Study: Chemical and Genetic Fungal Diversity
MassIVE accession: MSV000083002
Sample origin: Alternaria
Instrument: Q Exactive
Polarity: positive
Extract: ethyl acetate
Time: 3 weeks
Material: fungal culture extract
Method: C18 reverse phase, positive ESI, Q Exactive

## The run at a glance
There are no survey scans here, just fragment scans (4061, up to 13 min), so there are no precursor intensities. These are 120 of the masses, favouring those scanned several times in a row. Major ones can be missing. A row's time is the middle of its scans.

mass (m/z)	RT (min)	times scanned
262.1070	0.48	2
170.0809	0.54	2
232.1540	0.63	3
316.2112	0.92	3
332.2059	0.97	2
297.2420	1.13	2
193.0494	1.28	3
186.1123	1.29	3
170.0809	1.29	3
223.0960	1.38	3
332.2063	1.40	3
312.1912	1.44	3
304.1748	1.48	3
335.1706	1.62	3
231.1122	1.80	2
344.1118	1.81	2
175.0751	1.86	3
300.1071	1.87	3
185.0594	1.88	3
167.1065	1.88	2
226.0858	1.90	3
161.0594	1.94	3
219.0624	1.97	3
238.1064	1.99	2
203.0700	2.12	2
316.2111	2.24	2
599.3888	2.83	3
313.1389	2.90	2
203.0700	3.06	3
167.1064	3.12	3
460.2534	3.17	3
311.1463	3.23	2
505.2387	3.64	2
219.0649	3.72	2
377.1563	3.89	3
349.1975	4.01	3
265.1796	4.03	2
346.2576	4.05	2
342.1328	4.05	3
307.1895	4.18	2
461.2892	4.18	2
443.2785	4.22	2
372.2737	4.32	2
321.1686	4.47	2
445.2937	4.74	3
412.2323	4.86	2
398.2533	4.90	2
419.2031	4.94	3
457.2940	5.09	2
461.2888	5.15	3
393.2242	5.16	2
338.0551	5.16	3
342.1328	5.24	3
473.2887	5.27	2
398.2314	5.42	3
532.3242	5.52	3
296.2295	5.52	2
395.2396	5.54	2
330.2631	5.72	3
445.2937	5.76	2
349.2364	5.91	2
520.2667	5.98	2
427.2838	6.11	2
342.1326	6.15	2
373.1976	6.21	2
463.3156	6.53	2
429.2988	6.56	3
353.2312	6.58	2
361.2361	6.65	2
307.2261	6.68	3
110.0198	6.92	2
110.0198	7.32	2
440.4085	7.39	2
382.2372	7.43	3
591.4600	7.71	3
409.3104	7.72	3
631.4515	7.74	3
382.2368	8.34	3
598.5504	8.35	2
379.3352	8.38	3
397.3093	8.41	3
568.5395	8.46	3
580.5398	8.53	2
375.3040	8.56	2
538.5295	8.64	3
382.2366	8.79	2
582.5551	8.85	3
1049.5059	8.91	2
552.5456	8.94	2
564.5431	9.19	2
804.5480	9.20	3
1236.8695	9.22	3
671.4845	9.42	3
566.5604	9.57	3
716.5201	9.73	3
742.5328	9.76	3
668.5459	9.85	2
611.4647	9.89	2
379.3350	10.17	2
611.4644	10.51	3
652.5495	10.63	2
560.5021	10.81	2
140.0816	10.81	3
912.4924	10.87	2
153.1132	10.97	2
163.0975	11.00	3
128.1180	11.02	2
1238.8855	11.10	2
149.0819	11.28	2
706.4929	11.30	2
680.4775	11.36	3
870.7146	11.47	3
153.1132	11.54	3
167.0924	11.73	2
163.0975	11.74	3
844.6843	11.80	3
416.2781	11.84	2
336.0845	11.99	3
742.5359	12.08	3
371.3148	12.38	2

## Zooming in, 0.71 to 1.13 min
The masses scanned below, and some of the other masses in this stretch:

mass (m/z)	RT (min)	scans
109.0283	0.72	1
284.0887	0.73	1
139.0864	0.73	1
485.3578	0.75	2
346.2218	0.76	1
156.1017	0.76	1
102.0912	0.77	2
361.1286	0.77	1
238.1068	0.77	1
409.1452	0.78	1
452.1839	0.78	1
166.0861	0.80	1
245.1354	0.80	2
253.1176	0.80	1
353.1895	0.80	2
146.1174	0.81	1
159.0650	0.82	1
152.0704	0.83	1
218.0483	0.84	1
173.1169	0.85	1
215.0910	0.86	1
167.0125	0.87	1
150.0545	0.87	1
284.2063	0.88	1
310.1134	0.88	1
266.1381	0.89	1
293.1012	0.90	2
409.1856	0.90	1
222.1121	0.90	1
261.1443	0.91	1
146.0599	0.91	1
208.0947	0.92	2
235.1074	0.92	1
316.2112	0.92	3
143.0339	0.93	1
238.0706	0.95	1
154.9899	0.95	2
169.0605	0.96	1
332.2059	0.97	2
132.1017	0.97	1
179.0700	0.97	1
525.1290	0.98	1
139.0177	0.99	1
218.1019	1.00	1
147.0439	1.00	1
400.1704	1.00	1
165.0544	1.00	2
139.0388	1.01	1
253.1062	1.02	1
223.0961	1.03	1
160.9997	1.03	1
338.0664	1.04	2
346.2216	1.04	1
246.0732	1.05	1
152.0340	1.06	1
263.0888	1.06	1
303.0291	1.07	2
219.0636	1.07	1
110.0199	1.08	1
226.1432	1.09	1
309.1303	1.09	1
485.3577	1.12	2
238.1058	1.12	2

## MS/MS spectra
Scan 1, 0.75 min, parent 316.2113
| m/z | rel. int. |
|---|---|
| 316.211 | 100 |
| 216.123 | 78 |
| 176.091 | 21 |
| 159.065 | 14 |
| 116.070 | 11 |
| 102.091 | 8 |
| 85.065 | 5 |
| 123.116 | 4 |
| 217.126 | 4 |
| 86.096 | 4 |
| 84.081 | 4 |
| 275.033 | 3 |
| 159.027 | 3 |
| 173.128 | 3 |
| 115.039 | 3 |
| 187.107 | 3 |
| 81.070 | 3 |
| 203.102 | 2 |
Tentatively COC(=O)CCC(=O)OCCN1C(C)(C)CC(O)CC1(C)C (C16H29NO5, [M+H]+). Confidence 0.63.
Annotated peaks:
  84.081 C5H10N+
  85.065 C5H9O+
  86.096 C5H12N+
  102.091 C5H12NO+
  116.070 C5H10NO2+
  123.116 C9H15+
  159.065 C7H11O4+
  176.091 C7H14NO4+
  216.123 C10H18NO4+
  316.211 C16H30NO5+ (precursor)
Ranked candidates for C16H29NO5 [M+H]+:
  COC(=O)CCC(=O)OCCN1C(C)(C)CC(O)CC1(C)C: 63%
  C=C(CC(=O)OC)OOCCN1C(C)(C)CC(O)CC1(C)C: 6%
  COC(=O)CCC(=O)OCCN1C(C)(C)CCC(O)C1(C)C: 3%
  none of these: 28%

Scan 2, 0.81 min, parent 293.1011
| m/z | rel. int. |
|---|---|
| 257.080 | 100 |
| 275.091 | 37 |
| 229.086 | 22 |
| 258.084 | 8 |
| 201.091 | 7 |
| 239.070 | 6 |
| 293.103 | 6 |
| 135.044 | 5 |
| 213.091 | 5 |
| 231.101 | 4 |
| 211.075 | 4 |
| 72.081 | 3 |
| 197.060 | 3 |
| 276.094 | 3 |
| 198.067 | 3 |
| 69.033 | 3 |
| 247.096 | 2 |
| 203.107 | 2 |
C15H16O6, [M+H]+: Altenuene or an isomer (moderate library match). c1c(OC)cc(O)c2c1C1=CC(O)C(O)CC1(C)OC2=O.
Annotated peaks:
  69.033 C4H5O+
  197.060 C13H9O2+
  201.091 C13H13O2+ (loss of C2H4O4)
  203.107 C13H15O2+ (loss of C2H2O4)
  211.075 C14H11O2+
  213.091 C14H13O2+ (loss of CH4O4)
  229.086 C14H13O3+ (loss of CH2O2 + H2O)
  231.101 C14H15O3+ (loss of CH2O3)
  239.070 C15H11O3+ (loss of 3 H2O)
  257.080 C15H13O4+ (loss of 2 H2O)
  275.091 C15H15O5+ (loss of H2O)
  293.103 C15H17O6+ (precursor)

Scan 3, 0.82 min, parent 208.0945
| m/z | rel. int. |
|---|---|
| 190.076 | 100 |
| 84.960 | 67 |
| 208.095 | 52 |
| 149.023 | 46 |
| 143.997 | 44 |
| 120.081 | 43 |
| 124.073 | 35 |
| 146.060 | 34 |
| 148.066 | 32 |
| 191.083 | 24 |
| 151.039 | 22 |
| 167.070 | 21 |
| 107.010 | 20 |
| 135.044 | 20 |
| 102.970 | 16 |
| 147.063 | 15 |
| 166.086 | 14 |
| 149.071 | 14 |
Best ion formula, uncertain: C9H15NNaO3+. Another ion of the same compound would help confirm this. Much of the strong signal is not assigned to this ion.

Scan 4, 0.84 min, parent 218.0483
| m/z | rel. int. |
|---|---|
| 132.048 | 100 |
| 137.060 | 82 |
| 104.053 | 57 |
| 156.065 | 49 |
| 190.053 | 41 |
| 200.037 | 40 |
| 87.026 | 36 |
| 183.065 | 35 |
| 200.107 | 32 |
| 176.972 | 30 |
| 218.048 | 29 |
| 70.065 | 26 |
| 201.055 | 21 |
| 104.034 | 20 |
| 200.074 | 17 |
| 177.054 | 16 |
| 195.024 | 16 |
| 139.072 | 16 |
Best ion formula, uncertain: C8H12NO4S+. Confidence 0.78.
Annotated peaks:
  70.065 C4H8N+
  87.026 C4H7S+
  104.034 C3H6NO3+
  104.053 C4H10NS+
  132.048 C5H10NOS+ (loss of C3H2O3)
  137.060 C8H9O2+ (loss of H3NO2S)
  156.065 C7H10NO3+ (loss of CH2OS)
  190.053 C7H12NO3S+ (loss of CO)
  200.037 C8H10NO3S+ (loss of H2O)
  218.048 C8H12NO4S+ (precursor)

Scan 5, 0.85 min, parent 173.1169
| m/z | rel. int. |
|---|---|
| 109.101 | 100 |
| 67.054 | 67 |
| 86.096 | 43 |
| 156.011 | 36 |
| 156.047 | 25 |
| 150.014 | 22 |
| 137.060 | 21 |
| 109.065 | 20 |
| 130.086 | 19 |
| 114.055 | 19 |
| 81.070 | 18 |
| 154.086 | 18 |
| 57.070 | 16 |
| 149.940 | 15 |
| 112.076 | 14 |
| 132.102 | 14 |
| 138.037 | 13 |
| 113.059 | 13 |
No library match. No confident formula. Neutral losses: CH2O2 + H2O to 109.101. Low-mass fragments fit 132.102 C6H14NO2+, 130.086 C6H12NO2+, 114.055 C5H8NO2+, 113.059 C6H9O2+, 112.076 C6H10NO+, 109.101 C8H13+, 81.070 C6H9+, 67.054 C5H7+, 57.070 C4H9+.

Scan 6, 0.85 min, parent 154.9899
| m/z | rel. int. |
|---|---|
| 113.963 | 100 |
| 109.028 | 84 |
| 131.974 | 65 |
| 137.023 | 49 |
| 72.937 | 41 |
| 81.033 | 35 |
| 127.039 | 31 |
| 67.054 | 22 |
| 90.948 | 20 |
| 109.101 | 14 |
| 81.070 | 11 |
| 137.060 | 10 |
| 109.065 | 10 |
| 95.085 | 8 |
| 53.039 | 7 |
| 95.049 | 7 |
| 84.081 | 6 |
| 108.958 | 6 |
Probably not a sample metabolite as such: iron adduct ion, FeC4H7N2O+. Confidence 0.93.

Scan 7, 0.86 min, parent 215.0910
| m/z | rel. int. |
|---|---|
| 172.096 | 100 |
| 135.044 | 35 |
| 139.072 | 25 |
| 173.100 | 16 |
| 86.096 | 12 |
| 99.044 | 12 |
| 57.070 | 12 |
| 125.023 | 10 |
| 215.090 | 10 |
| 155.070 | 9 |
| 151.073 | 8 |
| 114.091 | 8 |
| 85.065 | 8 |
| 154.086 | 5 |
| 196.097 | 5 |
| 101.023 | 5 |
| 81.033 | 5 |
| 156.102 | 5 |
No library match. No confident formula. Low-mass fragments fit 155.070 C8H11O3+, 125.023 C6H5O3+, 99.044 C5H7O2+, 85.065 C5H9O+, 57.070 C4H9+.

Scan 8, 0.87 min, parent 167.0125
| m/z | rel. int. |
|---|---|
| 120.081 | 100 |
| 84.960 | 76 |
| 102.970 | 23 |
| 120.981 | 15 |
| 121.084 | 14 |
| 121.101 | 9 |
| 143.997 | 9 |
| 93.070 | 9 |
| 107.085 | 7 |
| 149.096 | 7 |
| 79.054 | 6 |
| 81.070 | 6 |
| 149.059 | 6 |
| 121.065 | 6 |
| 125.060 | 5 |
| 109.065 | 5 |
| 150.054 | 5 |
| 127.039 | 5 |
Reads as inorganic or metal-containing ion. A better scan would help confirm this. Confidence 0.78.

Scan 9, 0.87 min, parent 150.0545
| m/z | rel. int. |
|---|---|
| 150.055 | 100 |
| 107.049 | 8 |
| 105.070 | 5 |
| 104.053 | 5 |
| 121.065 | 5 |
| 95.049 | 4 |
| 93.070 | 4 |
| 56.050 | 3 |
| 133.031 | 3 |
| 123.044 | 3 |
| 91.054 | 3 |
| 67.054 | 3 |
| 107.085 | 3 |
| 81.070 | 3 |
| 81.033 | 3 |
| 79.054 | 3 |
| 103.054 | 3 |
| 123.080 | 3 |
Composition C8H8NO2+; not identified further.

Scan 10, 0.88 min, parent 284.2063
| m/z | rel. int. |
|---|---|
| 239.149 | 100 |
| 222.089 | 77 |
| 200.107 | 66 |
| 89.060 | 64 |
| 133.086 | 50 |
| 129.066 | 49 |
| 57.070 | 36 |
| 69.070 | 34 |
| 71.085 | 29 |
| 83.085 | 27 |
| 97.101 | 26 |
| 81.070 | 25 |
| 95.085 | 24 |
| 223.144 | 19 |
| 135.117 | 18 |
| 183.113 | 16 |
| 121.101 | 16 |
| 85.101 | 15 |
C12H30NO6+; most likely C12H26O6 as [M+NH4]+. No structure assigned. A better scan would help confirm this. Confidence 0.80.
Annotated peaks:
  57.070 C4H9+
  69.070 C5H9+
  71.085 C5H11+
  81.070 C6H9+
  83.085 C6H11+
  85.101 C6H13+
  89.060 C4H9O2+
  95.085 C7H11+
  97.101 C7H13+
  133.086 C6H13O3+
  135.117 C10H15+
  239.149 C10H23O6+ (loss of C2H7N)
Ranked candidates for C12H26O6 [M+NH4]+:
  3,6,9,12,15-Pentaoxaheptadecan-1-ol, CCOCCOCCOCCOCCOCCO: 25%
  none of these: 75%

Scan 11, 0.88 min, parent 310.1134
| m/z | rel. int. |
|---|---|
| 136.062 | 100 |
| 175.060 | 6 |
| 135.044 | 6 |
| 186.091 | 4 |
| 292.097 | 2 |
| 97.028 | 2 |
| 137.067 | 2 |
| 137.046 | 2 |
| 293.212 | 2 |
C12H16N5O5+; most likely C12H15N5O5 as [M+H]+. No structure assigned. Confidence 0.97.
Annotated peaks:
  135.044 C8H7O2+
  136.062 C5H6N5+
  175.060 C7H11O5+
Ranked candidates for C12H15N5O5 [M+H]+:
  CC(=O)OCC1OC(n2cnc3c(N)ncnc32)C(O)C1O: 24%
  CC(=O)OC1C(O)C(CO)OC1n1cnc2c(N)ncnc21: 8%
  CC(=O)OC1C(CO)OC(n2cnc3c(N)ncnc32)C1O: 6%
  none of these: 62%

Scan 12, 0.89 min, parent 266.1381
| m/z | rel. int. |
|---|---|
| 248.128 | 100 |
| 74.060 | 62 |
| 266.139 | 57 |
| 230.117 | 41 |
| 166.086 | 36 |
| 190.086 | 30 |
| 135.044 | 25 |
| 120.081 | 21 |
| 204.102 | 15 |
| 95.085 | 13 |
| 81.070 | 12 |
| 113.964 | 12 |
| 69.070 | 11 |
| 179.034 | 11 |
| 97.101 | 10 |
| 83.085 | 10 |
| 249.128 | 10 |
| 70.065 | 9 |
Composition C14H20NO4+; not identified further. Confidence 0.97.
Annotated peaks:
  69.070 C5H9+
  70.065 C4H8N+
  74.060 C3H8NO+
  81.070 C6H9+
  83.085 C6H11+
  95.085 C7H11+
  97.101 C7H13+
  120.081 C8H10N+
  135.044 C8H7O2+
  166.086 C9H12NO2+
  179.034 C9H7O4+ (loss of C5H13N)
  190.086 C11H12NO2+ (loss of C3H8O2)
  204.102 C12H14NO2+ (loss of C2H6O2)
  230.117 C14H16NO2+ (loss of 2 H2O)
  248.128 C14H18NO3+ (loss of H2O)
  266.139 C14H20NO4+ (precursor)

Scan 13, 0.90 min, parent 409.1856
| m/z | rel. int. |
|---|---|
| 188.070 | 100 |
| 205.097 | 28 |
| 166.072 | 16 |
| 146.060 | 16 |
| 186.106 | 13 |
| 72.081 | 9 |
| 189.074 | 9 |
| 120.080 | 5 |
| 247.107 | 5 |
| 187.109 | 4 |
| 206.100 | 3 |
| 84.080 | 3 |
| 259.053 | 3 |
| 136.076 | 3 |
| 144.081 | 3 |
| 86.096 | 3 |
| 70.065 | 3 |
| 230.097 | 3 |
[2M+H]+ of C11H12N2O2, probably Tryptophan, NC(Cc1c[nH]c2ccccc12)C(=O)O. Another ion of the same compound would help confirm this. Confidence 0.71.
Annotated peaks:
  72.081 C4H10N+
  120.080 C8H10N+
  146.060 C9H8NO+
  188.070 C11H10NO2+
  205.097 C11H13N2O2+
  247.107 C13H15N2O3+

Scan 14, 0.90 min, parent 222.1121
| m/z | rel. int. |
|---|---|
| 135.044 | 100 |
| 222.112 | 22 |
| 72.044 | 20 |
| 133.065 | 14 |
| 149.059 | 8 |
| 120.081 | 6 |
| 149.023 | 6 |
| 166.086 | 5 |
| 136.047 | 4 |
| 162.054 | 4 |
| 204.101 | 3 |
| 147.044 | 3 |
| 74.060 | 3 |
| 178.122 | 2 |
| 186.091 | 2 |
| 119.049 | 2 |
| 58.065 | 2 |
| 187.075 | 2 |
Composition C12H16NO3+; not identified further. Confidence 1.00.
Annotated peaks:
  72.044 C3H6NO+
  120.081 C8H10N+
  133.065 C9H9O+ (loss of C3H7NO2)
  135.044 C8H7O2+ (loss of C4H9NO)
  149.023 C8H5O3+ (loss of C4H11N)
  149.059 C9H9O2+ (loss of C3H7NO)
  166.086 C9H12NO2+ (loss of C3H4O)
  222.112 C12H16NO3+ (precursor)

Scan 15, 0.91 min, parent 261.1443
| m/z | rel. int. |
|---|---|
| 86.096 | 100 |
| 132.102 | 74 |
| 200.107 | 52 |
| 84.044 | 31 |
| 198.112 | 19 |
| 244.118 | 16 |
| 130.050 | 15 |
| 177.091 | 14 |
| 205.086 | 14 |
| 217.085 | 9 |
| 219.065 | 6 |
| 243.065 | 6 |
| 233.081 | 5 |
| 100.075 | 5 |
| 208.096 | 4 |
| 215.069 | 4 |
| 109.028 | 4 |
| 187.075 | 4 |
[M+H]+ of C11H20N2O5; a weak lead is gamma-Glutamylleucine, CC(C)CC(NC(=O)CCC(N)C(=O)O)C(=O)O or something close to it. Confidence 0.58.
Annotated peaks:
  84.044 C4H6NO+
  86.096 C5H12N+
  100.075 C5H10NO+
  109.028 C6H5O2+
  130.050 C5H8NO3+
  132.102 C6H14NO2+
  198.112 C10H16NO3+ (loss of CH5NO2)
  208.096 C11H14NO3+ (loss of 2 H2O + NH3)
  244.118 C11H18NO5+ (loss of NH3)
Ranked candidates for C11H20N2O5 [M+H]+:
  gamma-Glutamylleucine, CC(C)CC(NC(=O)CCC(N)C(=O)O)C(=O)O: 42%
  gamma-Glu-Ile, CCC(C)C(NC(=O)CCC(N)C(=O)O)C(=O)O: 19%
  2-[[(4S)-4-amino-4-carboxybutanoyl]amino]hexanoic acid, CCCCC(NC(=O)CCC(N)C(=O)O)C(=O)O: 8%
  Glu-Leu, CC(C)CC(NC(=O)C(N)CCC(=O)O)C(=O)O: 5%
  none of these: 26%

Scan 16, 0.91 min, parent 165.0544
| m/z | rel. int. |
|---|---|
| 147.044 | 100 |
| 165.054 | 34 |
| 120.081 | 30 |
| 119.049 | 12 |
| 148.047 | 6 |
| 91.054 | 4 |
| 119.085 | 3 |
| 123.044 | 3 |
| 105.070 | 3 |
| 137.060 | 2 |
Level 4: C9H8O3 | [M+H]+.
Annotated peaks:
  119.049 C8H7O+ (loss of CH2O2)
  147.044 C9H7O2+ (loss of H2O)
  165.054 C9H9O3+ (precursor)

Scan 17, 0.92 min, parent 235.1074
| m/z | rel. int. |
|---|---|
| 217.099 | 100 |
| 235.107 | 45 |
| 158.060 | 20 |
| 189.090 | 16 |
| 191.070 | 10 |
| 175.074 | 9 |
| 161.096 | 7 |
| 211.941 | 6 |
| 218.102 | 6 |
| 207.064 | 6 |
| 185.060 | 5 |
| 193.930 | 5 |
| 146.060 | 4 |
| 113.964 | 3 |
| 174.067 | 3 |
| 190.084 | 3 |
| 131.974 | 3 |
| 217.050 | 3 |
Best ion formula, uncertain: C12H15N2O3+. A better scan would help confirm this.

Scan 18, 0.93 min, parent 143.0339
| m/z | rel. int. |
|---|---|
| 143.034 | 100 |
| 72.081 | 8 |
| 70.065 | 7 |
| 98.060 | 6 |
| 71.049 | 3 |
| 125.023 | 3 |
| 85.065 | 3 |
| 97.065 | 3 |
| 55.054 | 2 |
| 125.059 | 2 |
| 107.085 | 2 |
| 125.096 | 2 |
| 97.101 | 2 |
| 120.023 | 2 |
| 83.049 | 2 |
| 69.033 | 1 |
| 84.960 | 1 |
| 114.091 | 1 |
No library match. No confident formula. Neutral losses: H2O to 125.023, C2H2O3 to 69.033. Low-mass fragments fit 125.023 C6H5O3+, 83.049 C5H7O+, 71.049 C4H7O+, 69.033 C4H5O+, 55.054 C4H7+.

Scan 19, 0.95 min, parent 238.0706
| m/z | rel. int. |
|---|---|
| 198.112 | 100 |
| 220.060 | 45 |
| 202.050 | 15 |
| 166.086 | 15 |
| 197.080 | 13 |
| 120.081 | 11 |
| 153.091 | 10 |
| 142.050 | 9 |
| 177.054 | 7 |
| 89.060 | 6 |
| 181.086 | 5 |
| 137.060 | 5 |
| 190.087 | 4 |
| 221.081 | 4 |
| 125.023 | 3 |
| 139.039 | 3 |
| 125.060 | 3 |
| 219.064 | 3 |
C11H12NO5+; most likely C11H11NO5 as [M+H]+. No structure assigned.

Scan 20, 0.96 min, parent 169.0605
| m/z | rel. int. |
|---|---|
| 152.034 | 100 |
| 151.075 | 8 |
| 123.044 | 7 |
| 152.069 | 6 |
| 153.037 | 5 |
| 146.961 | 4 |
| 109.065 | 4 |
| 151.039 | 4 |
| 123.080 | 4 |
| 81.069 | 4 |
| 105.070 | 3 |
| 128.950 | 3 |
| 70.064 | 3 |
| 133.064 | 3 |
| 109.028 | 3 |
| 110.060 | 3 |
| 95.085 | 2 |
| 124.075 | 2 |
Composition C7H9N2O3+; not identified further. Confidence 0.97.
Annotated peaks:
  152.034 C7H6NO3+ (loss of NH3)

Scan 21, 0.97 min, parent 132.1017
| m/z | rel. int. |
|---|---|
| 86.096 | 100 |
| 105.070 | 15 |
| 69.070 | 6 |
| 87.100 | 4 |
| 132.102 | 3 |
C6H14NO2+; most likely C6H13NO2 as [M+H]+. No structure assigned. Confidence 0.98. Class: Carboxylic acids and derivatives.
Annotated peaks:
  69.070 C5H9+ (loss of CH5NO2)
  86.096 C5H12N+ (loss of CH2O2)
  132.102 C6H14NO2+ (precursor)
Ranked candidates for C6H13NO2 [M+H]+:
  Leucine, CC(C)CC(N)C(=O)O: 28%
  Isoleucine, CCC(C)C(N)C(=O)O: 8%
  none of these: 64%

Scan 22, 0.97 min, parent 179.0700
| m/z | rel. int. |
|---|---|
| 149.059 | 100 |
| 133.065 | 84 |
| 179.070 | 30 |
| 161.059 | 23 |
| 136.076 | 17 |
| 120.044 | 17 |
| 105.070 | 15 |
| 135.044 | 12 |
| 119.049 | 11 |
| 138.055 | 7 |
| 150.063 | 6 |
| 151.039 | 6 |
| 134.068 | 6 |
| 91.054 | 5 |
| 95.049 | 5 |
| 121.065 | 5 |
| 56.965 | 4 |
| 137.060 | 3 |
C10H11O3+; most likely C10H10O3 as [M+H]+. No structure assigned. Confidence 0.86.
Annotated peaks:
  91.054 C7H7+ (loss of C3H4O3)
  95.049 C6H7O+ (loss of C4H4O2)
  105.070 C8H9+ (loss of C2H2O3)
  119.049 C8H7O+ (loss of C2H4O2)
  121.065 C8H9O+ (loss of C2H2O2)
  133.065 C9H9O+ (loss of CH2O2)
  135.044 C8H7O2+ (loss of C2H4O)
  149.059 C9H9O2+ (loss of CH2O)
  151.039 C8H7O3+ (loss of C2H4)
  161.059 C10H9O2+ (loss of H2O)
  179.070 C10H11O3+ (precursor)

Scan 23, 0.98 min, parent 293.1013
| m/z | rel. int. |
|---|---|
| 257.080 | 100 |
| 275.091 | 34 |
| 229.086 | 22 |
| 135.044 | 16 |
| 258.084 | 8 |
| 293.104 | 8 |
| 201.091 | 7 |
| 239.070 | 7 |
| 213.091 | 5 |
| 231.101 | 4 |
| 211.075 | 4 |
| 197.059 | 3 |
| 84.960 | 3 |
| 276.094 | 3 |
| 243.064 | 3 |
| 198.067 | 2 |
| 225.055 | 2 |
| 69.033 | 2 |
Level 3: C15H16O6 | [M+H]+ | Altenuene or isomer | COc1cc(O)c2c(c1)C1=CC(O)C(O)CC1(C)OC2=O.
Annotated peaks:
  69.033 C4H5O+
  197.059 C13H9O2+
  201.091 C13H13O2+ (loss of C2H4O4)
  211.075 C14H11O2+
  213.091 C14H13O2+ (loss of CH4O4)
  225.055 C14H9O3+
  229.086 C14H13O3+ (loss of CH2O2 + H2O)
  231.101 C14H15O3+ (loss of CH2O3)
  239.070 C15H11O3+ (loss of 3 H2O)
  257.080 C15H13O4+ (loss of 2 H2O)
  275.091 C15H15O5+ (loss of H2O)
  293.104 C15H17O6+ (precursor)

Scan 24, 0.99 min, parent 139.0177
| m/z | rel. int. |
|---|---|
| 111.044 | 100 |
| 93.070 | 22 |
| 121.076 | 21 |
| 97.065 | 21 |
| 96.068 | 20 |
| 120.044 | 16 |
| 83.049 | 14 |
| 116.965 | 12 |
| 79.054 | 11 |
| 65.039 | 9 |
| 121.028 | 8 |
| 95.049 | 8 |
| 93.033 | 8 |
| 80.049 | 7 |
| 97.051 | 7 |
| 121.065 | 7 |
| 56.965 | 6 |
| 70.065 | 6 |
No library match. No confident formula. Low-mass fragments fit 65.039 C5H5+.

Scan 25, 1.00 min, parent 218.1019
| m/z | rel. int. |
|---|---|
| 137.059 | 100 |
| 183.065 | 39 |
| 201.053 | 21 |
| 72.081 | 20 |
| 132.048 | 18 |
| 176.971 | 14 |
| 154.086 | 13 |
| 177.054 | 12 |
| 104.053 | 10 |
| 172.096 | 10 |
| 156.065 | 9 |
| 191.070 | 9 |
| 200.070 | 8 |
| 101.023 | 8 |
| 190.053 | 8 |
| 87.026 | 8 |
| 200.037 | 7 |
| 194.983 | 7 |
Composition C9H16NO5+; not identified further. Confidence 0.98.
Annotated peaks:
  72.081 C4H10N+
  101.023 C4H5O3+
  137.059 C8H9O2+
  154.086 C8H12NO2+ (loss of CH2O2 + H2O)
  156.065 C7H10NO3+ (loss of C2H6O2)
  172.096 C8H14NO3+ (loss of CH2O2)
  183.065 C9H11O4+ (loss of H2O + NH3)

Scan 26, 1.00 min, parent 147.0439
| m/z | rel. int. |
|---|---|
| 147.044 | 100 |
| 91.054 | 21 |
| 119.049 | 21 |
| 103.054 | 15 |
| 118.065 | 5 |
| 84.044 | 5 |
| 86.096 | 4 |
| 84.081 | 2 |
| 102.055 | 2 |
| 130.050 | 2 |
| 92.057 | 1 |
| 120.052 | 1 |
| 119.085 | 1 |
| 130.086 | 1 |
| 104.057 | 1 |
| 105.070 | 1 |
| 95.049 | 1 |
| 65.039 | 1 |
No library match. No confident formula. Neutral losses: CO to 119.049, CO2 to 103.054. Low-mass fragments fit 103.054 C8H7+, 91.054 C7H7+, 84.081 C5H10N+, 84.044 C4H6NO+.

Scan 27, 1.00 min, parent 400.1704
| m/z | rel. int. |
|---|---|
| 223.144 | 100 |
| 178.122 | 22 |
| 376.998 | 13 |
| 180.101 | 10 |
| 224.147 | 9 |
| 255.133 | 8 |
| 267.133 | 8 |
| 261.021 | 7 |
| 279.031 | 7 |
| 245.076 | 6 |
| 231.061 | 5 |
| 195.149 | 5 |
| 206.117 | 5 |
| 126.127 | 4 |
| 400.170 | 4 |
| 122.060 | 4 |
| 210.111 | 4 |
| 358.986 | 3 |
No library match. Ranked ion formulas (unconfirmed): C17H26N3O8+, score 0.20.

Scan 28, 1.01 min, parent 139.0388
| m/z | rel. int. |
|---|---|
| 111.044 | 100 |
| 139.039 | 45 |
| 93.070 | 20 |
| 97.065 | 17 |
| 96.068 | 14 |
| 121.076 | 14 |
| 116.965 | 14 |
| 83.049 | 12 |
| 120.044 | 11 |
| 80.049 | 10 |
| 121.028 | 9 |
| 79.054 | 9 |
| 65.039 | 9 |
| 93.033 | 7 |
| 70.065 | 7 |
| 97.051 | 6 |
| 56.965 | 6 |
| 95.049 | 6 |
C7H7O3+; most likely C7H6O3 as [M+H]+. No structure assigned. Confidence 0.89.
Annotated peaks:
  65.039 C5H5+ (loss of C2H2O3)
  83.049 C5H7O+ (loss of C2O2)
  93.033 C6H5O+ (loss of CH2O2)
  95.049 C6H7O+ (loss of CO2)
  111.044 C6H7O2+ (loss of CO)
  121.028 C7H5O2+ (loss of H2O)
  139.039 C7H7O3+ (precursor)
Ranked candidates for C7H6O3 [M+H]+:
  COC1=CC(=O)C=CC1=O: 6%
  4-methoxycyclohexa-3,5-diene-1,2-dione, COC1=CC(=O)C(=O)C=C1: 6%
  3-methoxy-[1,2]benzoquinone, COC1=CC=CC(=O)C1=O: 6%
  2-hydroxy-5-methylcyclohexa-2,5-diene-1,4-dione, CC1=CC(=O)C(O)=CC1=O: 5%
  4-(hydroxymethyl)cyclohexa-3,5-diene-1,2-dione, O=C1C=CC(CO)=CC1=O: 4%
  none of these: 73%

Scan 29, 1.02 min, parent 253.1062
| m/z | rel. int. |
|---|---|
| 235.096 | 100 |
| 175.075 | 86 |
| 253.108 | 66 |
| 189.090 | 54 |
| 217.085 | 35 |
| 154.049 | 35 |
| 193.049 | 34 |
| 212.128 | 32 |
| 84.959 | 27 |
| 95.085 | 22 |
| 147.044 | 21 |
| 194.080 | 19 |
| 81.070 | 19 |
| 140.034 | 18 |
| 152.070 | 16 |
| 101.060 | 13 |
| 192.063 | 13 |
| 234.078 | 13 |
C13H17O5+; most likely C13H16O5 as [M+H]+. No structure assigned. Confidence 0.91.
Annotated peaks:
  81.070 C6H9+
  95.085 C7H11+
  101.060 C5H9O2+
  147.044 C9H7O2+
  175.075 C11H11O2+ (loss of C2H6O3)
  189.090 C12H13O2+ (loss of CH2O2 + H2O)
  193.049 C10H9O4+ (loss of C3H8O)
  217.085 C13H13O3+ (loss of 2 H2O)
  235.096 C13H15O4+ (loss of H2O)
  253.108 C13H17O5+ (precursor)

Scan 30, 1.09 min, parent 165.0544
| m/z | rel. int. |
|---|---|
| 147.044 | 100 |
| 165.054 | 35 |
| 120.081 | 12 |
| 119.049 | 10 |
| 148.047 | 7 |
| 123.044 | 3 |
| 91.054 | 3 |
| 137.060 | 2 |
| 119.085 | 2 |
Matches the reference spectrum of p-coumaric acid. Formula C9H8O3, ion [M+H]+, structure O=C(O)C=Cc1ccc(O)cc1.
Annotated peaks:
  91.054 C7H7+ benzyl/tropylium
  119.049 C8H7O+ (loss of CH2O2)
  123.044 C7H7O2+ (loss of C2H2O)
  147.044 C9H7O2+ coumaroyl acylium
  165.054 C9H9O3+ (precursor)

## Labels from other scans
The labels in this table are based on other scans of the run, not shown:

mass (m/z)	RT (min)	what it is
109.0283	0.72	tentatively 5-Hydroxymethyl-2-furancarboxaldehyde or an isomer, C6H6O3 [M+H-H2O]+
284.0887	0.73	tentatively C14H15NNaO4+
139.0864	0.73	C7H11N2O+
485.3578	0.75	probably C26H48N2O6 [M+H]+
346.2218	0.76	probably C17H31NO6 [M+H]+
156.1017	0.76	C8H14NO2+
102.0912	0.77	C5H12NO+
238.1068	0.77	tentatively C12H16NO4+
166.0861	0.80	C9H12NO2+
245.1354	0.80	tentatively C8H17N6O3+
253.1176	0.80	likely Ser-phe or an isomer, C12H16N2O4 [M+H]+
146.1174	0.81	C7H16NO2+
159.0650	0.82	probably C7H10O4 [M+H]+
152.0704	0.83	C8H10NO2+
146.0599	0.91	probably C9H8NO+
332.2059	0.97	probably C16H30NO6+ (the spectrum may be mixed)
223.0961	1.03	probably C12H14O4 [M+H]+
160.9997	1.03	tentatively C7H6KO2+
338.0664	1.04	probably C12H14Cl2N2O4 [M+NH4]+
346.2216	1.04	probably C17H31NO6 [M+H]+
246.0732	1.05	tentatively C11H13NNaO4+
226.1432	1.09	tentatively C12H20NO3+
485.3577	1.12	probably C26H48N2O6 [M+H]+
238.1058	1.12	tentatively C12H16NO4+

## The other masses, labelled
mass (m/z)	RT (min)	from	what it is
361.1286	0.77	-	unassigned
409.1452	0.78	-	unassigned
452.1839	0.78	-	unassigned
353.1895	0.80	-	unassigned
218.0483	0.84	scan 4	tentatively C8H12NO4S+
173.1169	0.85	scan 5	unassigned
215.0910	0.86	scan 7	unassigned
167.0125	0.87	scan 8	probably an inorganic or metal-containing ion
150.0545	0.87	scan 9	probably C8H8NO2+
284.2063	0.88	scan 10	probably C12H26O6 [M+NH4]+
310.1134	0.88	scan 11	probably C12H15N5O5 [M+H]+
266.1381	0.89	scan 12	C14H20NO4+
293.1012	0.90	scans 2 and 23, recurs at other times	tentatively Altenuene or an isomer, C15H16O6 [M+H]+ (perhaps background, or a peak's tail)
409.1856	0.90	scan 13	likely Tryptophan, C11H12N2O2 [2M+H]+
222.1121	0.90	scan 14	C12H16NO3+
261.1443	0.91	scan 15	tentatively gamma-Glutamylleucine or an isomer, C11H20N2O5 [M+H]+
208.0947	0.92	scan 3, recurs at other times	tentatively C9H15NNaO3+ (the spectrum may be mixed) (perhaps background, or a peak's tail)
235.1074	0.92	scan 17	tentatively C12H15N2O3+
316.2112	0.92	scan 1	tentatively COC(=O)CCC(=O)OCCN1C(C)(C)CC(O)CC1(C)C, C16H29NO5 [M+H]+, usually a lab contaminant
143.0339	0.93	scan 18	unassigned
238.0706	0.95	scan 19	probably C11H11NO5 [M+H]+
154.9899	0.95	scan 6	probably an iron adduct ion
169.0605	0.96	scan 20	C7H9N2O3+
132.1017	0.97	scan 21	probably C6H13NO2 [M+H]+
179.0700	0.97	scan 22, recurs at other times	probably C10H10O3 [M+H]+ (perhaps background, or a peak's tail)
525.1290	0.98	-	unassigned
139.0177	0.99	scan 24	unassigned
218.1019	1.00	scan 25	C9H16NO5+
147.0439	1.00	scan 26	unassigned
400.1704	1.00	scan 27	unassigned
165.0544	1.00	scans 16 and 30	putatively p-coumaric acid, C9H8O3 [M+H]+
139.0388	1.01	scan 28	probably C7H6O3 [M+H]+
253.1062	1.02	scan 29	probably C13H16O5 [M+H]+
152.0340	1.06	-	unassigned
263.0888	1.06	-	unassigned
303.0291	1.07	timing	probably [M+H-H2O]+ of the molecule that gives 338.0664 (C12H14Cl2N2O4)
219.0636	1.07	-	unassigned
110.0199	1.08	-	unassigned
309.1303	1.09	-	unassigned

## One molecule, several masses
- At 1.04 min, 2 masses probably come from one molecule, C12H14Cl2N2O4: 338.0664 [M+NH4]+ and 303.0291 [M+H-H2O]+.